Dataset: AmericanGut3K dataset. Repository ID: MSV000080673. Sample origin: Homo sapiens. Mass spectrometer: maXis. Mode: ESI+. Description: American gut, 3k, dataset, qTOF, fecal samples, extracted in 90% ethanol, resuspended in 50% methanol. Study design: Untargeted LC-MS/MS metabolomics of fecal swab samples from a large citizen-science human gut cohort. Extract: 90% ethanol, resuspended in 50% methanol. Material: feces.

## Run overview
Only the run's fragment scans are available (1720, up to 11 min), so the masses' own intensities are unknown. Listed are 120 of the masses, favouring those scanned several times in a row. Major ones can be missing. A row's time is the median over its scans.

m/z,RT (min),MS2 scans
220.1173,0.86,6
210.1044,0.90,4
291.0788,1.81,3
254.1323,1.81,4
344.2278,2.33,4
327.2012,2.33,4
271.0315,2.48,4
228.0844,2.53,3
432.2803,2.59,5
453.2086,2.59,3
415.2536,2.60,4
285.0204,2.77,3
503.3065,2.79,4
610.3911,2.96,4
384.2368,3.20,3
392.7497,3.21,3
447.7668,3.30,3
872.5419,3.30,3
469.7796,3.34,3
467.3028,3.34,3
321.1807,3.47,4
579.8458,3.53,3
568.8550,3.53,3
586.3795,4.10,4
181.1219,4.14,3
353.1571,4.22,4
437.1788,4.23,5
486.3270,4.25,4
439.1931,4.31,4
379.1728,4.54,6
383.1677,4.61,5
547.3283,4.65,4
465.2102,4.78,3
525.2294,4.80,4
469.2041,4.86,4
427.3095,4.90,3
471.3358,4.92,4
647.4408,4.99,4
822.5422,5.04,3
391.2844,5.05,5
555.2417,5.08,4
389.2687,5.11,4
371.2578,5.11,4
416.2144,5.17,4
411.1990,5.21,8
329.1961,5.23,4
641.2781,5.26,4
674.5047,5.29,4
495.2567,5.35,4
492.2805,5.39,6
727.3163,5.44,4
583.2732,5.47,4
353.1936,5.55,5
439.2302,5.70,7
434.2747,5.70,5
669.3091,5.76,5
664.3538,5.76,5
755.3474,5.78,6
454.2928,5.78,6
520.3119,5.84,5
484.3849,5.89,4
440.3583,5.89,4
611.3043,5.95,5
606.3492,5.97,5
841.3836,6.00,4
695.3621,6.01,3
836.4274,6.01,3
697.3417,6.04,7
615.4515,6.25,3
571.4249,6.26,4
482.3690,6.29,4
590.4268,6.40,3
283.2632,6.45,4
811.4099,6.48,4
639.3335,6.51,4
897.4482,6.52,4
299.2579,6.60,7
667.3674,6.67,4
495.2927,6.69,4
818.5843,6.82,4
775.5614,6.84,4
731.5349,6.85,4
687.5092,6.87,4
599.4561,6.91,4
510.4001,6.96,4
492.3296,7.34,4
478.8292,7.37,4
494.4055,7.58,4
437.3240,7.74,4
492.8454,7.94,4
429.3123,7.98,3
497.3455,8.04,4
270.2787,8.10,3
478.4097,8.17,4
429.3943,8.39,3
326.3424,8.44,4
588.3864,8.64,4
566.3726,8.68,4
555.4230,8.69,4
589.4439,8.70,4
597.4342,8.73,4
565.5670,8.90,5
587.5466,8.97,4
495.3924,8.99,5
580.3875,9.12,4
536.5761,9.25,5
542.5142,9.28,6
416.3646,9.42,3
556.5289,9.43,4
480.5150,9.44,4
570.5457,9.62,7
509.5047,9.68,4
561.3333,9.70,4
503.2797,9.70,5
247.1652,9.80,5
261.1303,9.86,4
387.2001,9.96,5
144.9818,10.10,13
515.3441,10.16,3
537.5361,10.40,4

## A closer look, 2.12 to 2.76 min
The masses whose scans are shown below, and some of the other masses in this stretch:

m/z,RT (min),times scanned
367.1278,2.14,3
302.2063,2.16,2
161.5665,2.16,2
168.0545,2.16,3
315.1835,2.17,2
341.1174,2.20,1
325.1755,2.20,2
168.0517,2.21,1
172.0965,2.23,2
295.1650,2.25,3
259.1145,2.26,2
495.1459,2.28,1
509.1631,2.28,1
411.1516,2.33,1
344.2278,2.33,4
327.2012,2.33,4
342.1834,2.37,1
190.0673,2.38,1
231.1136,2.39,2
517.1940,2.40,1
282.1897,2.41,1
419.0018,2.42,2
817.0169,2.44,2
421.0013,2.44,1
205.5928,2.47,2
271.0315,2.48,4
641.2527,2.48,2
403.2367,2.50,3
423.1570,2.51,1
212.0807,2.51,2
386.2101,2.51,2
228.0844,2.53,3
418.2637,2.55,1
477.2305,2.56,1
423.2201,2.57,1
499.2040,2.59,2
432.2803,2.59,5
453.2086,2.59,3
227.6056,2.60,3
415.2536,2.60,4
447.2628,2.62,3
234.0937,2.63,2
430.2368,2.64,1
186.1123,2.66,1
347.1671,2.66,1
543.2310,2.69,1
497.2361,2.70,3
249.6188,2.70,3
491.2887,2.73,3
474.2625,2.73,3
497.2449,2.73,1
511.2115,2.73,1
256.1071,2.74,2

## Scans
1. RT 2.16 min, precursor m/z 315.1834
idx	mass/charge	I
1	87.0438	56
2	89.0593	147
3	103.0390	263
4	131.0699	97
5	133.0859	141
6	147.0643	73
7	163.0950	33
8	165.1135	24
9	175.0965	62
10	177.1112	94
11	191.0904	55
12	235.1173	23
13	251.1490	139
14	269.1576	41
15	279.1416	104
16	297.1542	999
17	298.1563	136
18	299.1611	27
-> Reads as magnesium adduct ion (MgC15H31O3S+).

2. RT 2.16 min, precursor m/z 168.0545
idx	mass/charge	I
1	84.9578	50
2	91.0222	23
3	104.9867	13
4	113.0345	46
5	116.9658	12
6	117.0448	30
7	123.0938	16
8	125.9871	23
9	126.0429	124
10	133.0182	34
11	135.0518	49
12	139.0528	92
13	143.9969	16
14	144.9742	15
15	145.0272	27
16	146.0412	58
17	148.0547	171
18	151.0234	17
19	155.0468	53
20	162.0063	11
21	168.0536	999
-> Neutral losses: H2O + NH3 to 133.0182, C2H2O to 126.0429.

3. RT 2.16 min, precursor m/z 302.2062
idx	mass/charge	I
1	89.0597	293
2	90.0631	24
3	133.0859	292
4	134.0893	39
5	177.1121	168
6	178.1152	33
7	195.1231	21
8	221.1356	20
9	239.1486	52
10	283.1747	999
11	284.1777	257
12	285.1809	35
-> Reads as magnesium adduct ion (MgC16H31O2Na+).

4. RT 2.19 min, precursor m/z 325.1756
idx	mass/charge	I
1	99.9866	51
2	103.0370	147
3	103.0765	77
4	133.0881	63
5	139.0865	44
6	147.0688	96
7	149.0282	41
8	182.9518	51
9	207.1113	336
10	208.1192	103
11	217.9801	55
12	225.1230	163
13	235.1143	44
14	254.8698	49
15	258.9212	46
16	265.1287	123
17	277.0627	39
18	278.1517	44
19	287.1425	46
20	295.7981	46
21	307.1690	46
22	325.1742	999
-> Tentative composition C16H25N2O5+. This scan alone may not settle the call.

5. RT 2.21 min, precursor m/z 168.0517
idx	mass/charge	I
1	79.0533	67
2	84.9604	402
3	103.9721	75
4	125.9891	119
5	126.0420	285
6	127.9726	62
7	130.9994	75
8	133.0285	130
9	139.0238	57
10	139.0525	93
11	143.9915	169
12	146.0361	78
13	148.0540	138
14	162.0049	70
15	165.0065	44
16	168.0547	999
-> Neutral losses: C2H2O to 126.0420.

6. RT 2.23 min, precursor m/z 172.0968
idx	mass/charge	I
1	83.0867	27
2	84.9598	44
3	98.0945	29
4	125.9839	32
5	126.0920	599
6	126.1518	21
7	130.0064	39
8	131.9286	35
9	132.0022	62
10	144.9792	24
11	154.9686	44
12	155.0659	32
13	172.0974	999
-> Likely formula C8H13NO3 ([M+H]+, ion C8H14NO3+). This scan alone may not settle the call.
Peak assignments: 126.0920 C7H12NO+ (CH2O2 lost); 172.0974 C8H14NO3+ (precursor)

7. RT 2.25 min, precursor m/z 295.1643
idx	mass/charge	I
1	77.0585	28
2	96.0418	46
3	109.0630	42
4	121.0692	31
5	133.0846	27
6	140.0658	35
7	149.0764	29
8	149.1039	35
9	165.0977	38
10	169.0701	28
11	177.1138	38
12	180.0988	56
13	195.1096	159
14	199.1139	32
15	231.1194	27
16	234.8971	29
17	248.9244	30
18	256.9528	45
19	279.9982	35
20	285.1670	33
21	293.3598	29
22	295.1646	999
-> Tentative composition C15H23N2O4+. This scan alone may not settle the call.

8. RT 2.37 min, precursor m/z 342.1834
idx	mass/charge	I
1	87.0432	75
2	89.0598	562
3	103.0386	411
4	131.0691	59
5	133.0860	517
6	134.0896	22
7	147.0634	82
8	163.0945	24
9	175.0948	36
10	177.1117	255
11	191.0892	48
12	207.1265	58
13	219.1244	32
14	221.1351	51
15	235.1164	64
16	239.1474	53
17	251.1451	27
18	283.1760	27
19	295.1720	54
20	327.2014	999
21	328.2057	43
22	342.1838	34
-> Reads as magnesium adduct ion (MgC18H28N3S+).

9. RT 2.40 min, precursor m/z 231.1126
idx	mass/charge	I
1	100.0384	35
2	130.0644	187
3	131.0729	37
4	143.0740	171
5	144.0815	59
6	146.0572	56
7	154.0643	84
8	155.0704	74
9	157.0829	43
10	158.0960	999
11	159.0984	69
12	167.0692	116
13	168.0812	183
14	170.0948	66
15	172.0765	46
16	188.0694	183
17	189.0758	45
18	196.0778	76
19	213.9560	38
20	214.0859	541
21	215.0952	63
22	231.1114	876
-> Likely Tetrahydroharman-3-carboxylic acid, CC1NC(C(=O)O)Cc2c1[nH]c1ccccc21 (C13H14N2O2, [M+H]+).
Chance of each structure for C13H14N2O2 [M+H]+: 72% Tetrahydroharman-3-carboxylic acid, CC1NC(C(=O)O)Cc2c1[nH]c1ccccc21; 28% something else
Peak assignments: 130.0644 C9H8N+ indolylmethyl (quinolinium); 154.0643 C11H8N+ (C2H7NO2 lost); 158.0960 C11H12N+ (C2H3NO2 lost); 168.0812 C12H10N+ (CH5NO2 lost); 188.0694 C11H10NO2+ (C2H5N lost); 214.0859 C13H12NO2+ (NH3 lost); 231.1114 C13H15N2O2+ (precursor)

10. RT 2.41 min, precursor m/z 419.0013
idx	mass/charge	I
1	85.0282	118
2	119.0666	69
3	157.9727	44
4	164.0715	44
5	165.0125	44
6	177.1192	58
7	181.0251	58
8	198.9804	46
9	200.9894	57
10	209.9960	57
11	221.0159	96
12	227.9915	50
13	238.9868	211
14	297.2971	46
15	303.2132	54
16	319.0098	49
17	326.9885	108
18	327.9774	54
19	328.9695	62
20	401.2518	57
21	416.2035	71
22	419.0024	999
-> Tentative composition C12H19Cl3NaO8+. This scan alone may not settle the call.

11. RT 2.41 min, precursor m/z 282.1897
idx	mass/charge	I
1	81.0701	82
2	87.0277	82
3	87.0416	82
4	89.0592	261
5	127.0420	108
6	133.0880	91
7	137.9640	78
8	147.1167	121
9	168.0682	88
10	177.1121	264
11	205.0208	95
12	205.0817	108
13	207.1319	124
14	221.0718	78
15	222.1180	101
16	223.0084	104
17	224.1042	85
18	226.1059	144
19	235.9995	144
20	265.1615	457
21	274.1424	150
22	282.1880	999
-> Neutral losses: NH3 to 265.1615. By mass alone: 147.1167 C11H15+, 89.0592 C4H9O2+, 81.0701 C6H9+. Commonly read as 89.0592 (polyethylene glycol unit), though other structures fit.

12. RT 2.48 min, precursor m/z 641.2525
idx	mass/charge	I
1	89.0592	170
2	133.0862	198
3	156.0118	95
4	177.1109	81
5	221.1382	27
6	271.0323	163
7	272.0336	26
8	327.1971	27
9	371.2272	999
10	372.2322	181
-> By mass alone: 133.0862 C6H13O3+, 89.0592 C4H9O2+. Commonly read as 133.0862 (polyethylene glycol unit), 89.0592 (polyethylene glycol unit), though other structures fit.

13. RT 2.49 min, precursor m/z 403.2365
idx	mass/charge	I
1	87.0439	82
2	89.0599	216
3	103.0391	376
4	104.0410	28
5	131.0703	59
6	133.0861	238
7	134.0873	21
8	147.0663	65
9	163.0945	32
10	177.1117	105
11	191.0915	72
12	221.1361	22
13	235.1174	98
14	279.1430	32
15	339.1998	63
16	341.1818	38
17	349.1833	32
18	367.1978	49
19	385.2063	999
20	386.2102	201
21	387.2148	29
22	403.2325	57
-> Reads as magnesium adduct ion (MgC14H36N4O6Na+).

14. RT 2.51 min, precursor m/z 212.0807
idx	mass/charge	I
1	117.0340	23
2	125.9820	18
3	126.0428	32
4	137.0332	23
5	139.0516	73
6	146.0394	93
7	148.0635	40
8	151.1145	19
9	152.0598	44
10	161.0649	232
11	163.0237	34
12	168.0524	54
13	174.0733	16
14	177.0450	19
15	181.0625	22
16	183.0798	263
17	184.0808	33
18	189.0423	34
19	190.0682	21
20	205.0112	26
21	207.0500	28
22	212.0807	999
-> Neutral losses: C2H4O2 to 152.0598, CH2O2 + H2O to 148.0635.

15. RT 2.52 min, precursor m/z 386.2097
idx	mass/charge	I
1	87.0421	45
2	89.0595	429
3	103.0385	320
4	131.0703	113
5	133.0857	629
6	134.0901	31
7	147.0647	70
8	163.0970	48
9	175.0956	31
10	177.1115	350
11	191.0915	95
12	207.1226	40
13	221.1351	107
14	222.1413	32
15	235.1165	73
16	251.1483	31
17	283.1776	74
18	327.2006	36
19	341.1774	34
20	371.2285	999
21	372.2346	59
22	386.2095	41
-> Reads as magnesium adduct ion (MgC13H34N2O9+). This scan alone may not settle the call.

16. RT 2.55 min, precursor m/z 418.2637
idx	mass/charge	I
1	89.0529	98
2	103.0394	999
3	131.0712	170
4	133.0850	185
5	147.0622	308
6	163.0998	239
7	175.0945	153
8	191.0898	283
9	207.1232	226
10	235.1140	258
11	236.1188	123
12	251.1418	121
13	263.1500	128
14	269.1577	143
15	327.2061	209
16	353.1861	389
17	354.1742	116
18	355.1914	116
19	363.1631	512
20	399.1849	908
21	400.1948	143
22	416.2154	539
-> By mass alone: 103.0394 C4H7O3+.

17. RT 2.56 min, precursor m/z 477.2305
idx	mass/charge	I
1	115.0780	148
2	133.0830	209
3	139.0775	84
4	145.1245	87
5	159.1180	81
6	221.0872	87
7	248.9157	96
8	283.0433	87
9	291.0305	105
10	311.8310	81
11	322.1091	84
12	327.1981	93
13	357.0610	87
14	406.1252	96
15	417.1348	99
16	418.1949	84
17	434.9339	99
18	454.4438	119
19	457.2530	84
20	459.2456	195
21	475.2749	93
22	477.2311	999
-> Tentative composition C20H38NaO11+. Another ion of the same compound would help confirm this.

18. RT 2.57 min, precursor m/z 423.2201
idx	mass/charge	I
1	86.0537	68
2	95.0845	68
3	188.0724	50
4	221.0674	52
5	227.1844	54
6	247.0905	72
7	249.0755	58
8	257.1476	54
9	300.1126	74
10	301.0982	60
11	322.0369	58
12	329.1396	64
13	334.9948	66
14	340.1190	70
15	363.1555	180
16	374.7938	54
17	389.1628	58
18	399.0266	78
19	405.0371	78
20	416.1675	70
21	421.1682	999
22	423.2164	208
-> Tentative composition C26H32ClN2O+. This scan alone may not settle the call. Much of the strong signal is not assigned to this ion.

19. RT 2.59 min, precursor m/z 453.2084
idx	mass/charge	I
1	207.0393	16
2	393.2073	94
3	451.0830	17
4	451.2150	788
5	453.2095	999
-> Tentative composition C18H38KO10+. Another ion of the same compound would help confirm this.

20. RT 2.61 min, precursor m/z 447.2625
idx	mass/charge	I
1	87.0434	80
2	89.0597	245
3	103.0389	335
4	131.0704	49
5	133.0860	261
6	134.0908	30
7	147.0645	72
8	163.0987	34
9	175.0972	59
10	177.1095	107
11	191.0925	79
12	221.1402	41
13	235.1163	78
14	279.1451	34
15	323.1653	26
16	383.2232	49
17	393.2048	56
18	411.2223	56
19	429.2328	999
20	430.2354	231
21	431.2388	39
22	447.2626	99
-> By mass alone: 133.0860 C6H13O3+, 103.0389 C4H7O3+, 89.0597 C4H9O2+, 87.0434 C4H7O2+. Commonly read as 133.0860 (polyethylene glycol unit), 89.0597 (polyethylene glycol unit), though other structures fit.

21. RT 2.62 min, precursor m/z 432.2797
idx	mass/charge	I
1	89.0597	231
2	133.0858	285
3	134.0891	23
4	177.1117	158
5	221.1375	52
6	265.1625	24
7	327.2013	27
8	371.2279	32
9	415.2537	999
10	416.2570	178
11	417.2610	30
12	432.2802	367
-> Likely Nonaethylene glycol, OCCOCCOCCOCCOCCOCCOCCOCCOCCO (C18H38O10, [M+NH4]+). Likely class: Organooxygen compounds.
Chance of each structure for C18H38O10 [M+NH4]+: 87% Nonaethylene glycol, OCCOCCOCCOCCOCCOCCOCCOCCOCCO; 13% something else
Peak assignments: 89.0597 C4H9O2+ (piece *CCOCCO); 133.0858 C6H13O3+ (piece *CCOCCOCCO); 177.1117 C8H17O4+ (piece *CCOCCOCCOCCO); 221.1375 C10H21O5+ (piece *CCOCCOCCOCCOCCO); 415.2537 C18H39O10+ (NH3 lost); 432.2802 C18H42NO10+ (precursor)

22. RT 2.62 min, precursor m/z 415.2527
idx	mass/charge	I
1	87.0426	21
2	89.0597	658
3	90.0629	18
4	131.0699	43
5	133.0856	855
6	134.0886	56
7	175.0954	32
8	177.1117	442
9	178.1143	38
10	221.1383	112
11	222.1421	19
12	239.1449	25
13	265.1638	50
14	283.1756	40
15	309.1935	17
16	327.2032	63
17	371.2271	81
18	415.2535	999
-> Appears at about the same time as scan 21, and together they fit one molecule, C18H38O10, as [M+NH4]+ there and [M+H]+ here. Level 2: Nonaethylene glycol | C18H38O10 | [M+H]+ | OCCOCCOCCOCCOCCOCCOCCOCCOCCO.
Peak assignments: 89.0597 C4H9O2+ (piece *CCOCCO); 131.0699 C6H11O3+; 133.0856 C6H13O3+ (piece *CCOCCOCCO); 175.0954 C8H15O4+; 177.1117 C8H17O4+ (piece *CCOCCOCCOCCO); 221.1383 C10H21O5+ (piece *CCOCCOCCOCCOCCO); 265.1638 C12H25O6+ (piece *CCOCCOCCOCCOCCOCCO); 283.1756 C12H27O7+ (piece *OCCOCCOCCOCCOCCOCCO); 371.2271 C16H35O9+ (C2H4O lost); 415.2535 C18H39O10+ (precursor)

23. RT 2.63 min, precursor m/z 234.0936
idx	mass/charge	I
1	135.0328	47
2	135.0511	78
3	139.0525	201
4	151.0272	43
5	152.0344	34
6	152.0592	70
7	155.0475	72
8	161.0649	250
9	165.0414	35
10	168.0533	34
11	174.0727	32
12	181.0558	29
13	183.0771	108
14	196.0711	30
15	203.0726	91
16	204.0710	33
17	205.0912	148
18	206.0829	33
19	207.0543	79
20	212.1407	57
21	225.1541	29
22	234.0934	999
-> Neutral losses: C2H4O2 to 174.0727.

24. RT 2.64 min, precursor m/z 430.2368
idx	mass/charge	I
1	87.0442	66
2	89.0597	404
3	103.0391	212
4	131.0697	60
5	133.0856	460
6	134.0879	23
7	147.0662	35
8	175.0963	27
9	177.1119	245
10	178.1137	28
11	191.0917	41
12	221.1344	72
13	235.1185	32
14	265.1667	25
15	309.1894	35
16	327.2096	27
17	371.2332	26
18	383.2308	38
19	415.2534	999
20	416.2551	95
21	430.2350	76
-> By mass alone: 103.0391 C4H7O3+, 89.0597 C4H9O2+, 87.0442 C4H7O2+. Commonly read as 89.0597 (polyethylene glycol unit), though other structures fit.

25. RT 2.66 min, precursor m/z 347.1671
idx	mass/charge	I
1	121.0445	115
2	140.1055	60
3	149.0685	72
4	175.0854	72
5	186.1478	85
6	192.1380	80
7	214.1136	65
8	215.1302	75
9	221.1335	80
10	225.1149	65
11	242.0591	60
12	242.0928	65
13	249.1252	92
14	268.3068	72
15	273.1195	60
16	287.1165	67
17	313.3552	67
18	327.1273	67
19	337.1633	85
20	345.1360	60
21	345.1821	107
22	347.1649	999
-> Tentative composition C14H28NaO8+. Another ion of the same compound would help confirm this.

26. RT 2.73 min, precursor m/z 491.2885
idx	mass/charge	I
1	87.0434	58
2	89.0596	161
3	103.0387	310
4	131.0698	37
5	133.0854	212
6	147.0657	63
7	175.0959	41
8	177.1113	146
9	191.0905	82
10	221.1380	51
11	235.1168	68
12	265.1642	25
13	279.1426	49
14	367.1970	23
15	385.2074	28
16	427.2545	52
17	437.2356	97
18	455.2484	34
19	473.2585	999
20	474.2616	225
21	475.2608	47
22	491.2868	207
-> Tentative composition C28H44O5P+. This spectrum alone may not be enough to confirm it.

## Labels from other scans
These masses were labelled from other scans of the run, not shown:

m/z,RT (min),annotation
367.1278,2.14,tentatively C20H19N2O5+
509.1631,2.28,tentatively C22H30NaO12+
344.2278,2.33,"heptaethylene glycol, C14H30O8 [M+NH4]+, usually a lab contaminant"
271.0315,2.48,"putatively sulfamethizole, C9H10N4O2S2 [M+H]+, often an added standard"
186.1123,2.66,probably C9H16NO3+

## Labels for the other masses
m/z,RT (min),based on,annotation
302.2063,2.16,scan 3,probably a magnesium adduct ion
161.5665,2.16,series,"likely an ethoxylated polymer, one of a series with steps of C2H4O"
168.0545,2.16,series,"likely an ethoxylated polymer, one of a series with steps of C2H4O"
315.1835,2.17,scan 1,probably a magnesium adduct ion
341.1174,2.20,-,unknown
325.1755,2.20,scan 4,tentatively C16H25N2O5+
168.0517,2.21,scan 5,unknown
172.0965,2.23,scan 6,probably C8H13NO3 [M+H]+
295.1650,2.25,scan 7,tentatively C15H23N2O4+
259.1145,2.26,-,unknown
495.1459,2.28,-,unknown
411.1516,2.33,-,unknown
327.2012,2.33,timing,"probably [M+H]+ of the molecule that gives 344.2278 (heptaethylene glycol), usually a lab contaminant"
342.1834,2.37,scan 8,"probably a magnesium adduct ion, in a PEG-type series, so probably a contaminant"
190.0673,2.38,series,"likely an ethoxylated polymer, one of a series with steps of C2H4O"
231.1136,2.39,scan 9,"likely Tetrahydroharman-3-carboxylic acid, C13H14N2O2 [M+H]+"
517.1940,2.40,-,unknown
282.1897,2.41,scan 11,unknown
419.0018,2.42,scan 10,tentatively C12H19Cl3NaO8+
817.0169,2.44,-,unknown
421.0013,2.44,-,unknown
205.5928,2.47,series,"likely an ethoxylated polymer, one of a series with steps of C2H4O"
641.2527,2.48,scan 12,unknown
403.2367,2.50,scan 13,probably a magnesium adduct ion
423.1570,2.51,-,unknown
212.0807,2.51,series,"likely an ethoxylated polymer, one of a series with steps of C2H4O"
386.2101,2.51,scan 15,"probably a magnesium adduct ion, in a PEG-type series, so probably a contaminant"
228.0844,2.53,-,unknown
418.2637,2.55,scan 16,unknown
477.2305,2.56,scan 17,tentatively C20H38NaO11+
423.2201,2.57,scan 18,tentatively C26H32ClN2O+ (the spectrum may be mixed)
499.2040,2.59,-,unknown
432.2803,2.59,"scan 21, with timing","probably [M+NH4]+ of the molecule that gives 415.2536 (putatively Nonaethylene glycol), usually a lab contaminant"
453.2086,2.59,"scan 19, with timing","probably [M+K]+ of the molecule that gives 415.2536 (putatively Nonaethylene glycol), usually a lab contaminant"
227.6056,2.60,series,"likely an ethoxylated polymer, one of a series with steps of C2H4O"
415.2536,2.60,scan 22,"putatively Nonaethylene glycol, C18H38O10 [M+H]+, usually a lab contaminant"
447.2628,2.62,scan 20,unknown
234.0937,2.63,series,"likely an ethoxylated polymer, one of a series with steps of C2H4O"
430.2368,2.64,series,"likely an ethoxylated polymer, one of a series with steps of C2H4O"
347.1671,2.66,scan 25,tentatively C14H28NaO8+
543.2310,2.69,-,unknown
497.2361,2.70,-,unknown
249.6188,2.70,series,"likely an ethoxylated polymer, one of a series with steps of C2H4O"
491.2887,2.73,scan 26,tentatively C28H44O5P+
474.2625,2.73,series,"likely an ethoxylated polymer, one of a series with steps of C2H4O"
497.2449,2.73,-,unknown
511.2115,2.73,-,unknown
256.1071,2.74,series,"likely an ethoxylated polymer, one of a series with steps of C2H4O"

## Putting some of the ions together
- At 2.33 min, 2 masses probably come from one molecule, heptaethylene glycol (C14H30O8), usually a lab contaminant: 344.2278 [M+NH4]+ and 327.2012 [M+H]+.
- At 2.60 min, 3 masses probably come from one molecule, putatively Nonaethylene glycol (C18H38O10), usually a lab contaminant: 415.2536 [M+H]+, 432.2803 [M+NH4]+ and 453.2086 [M+K]+.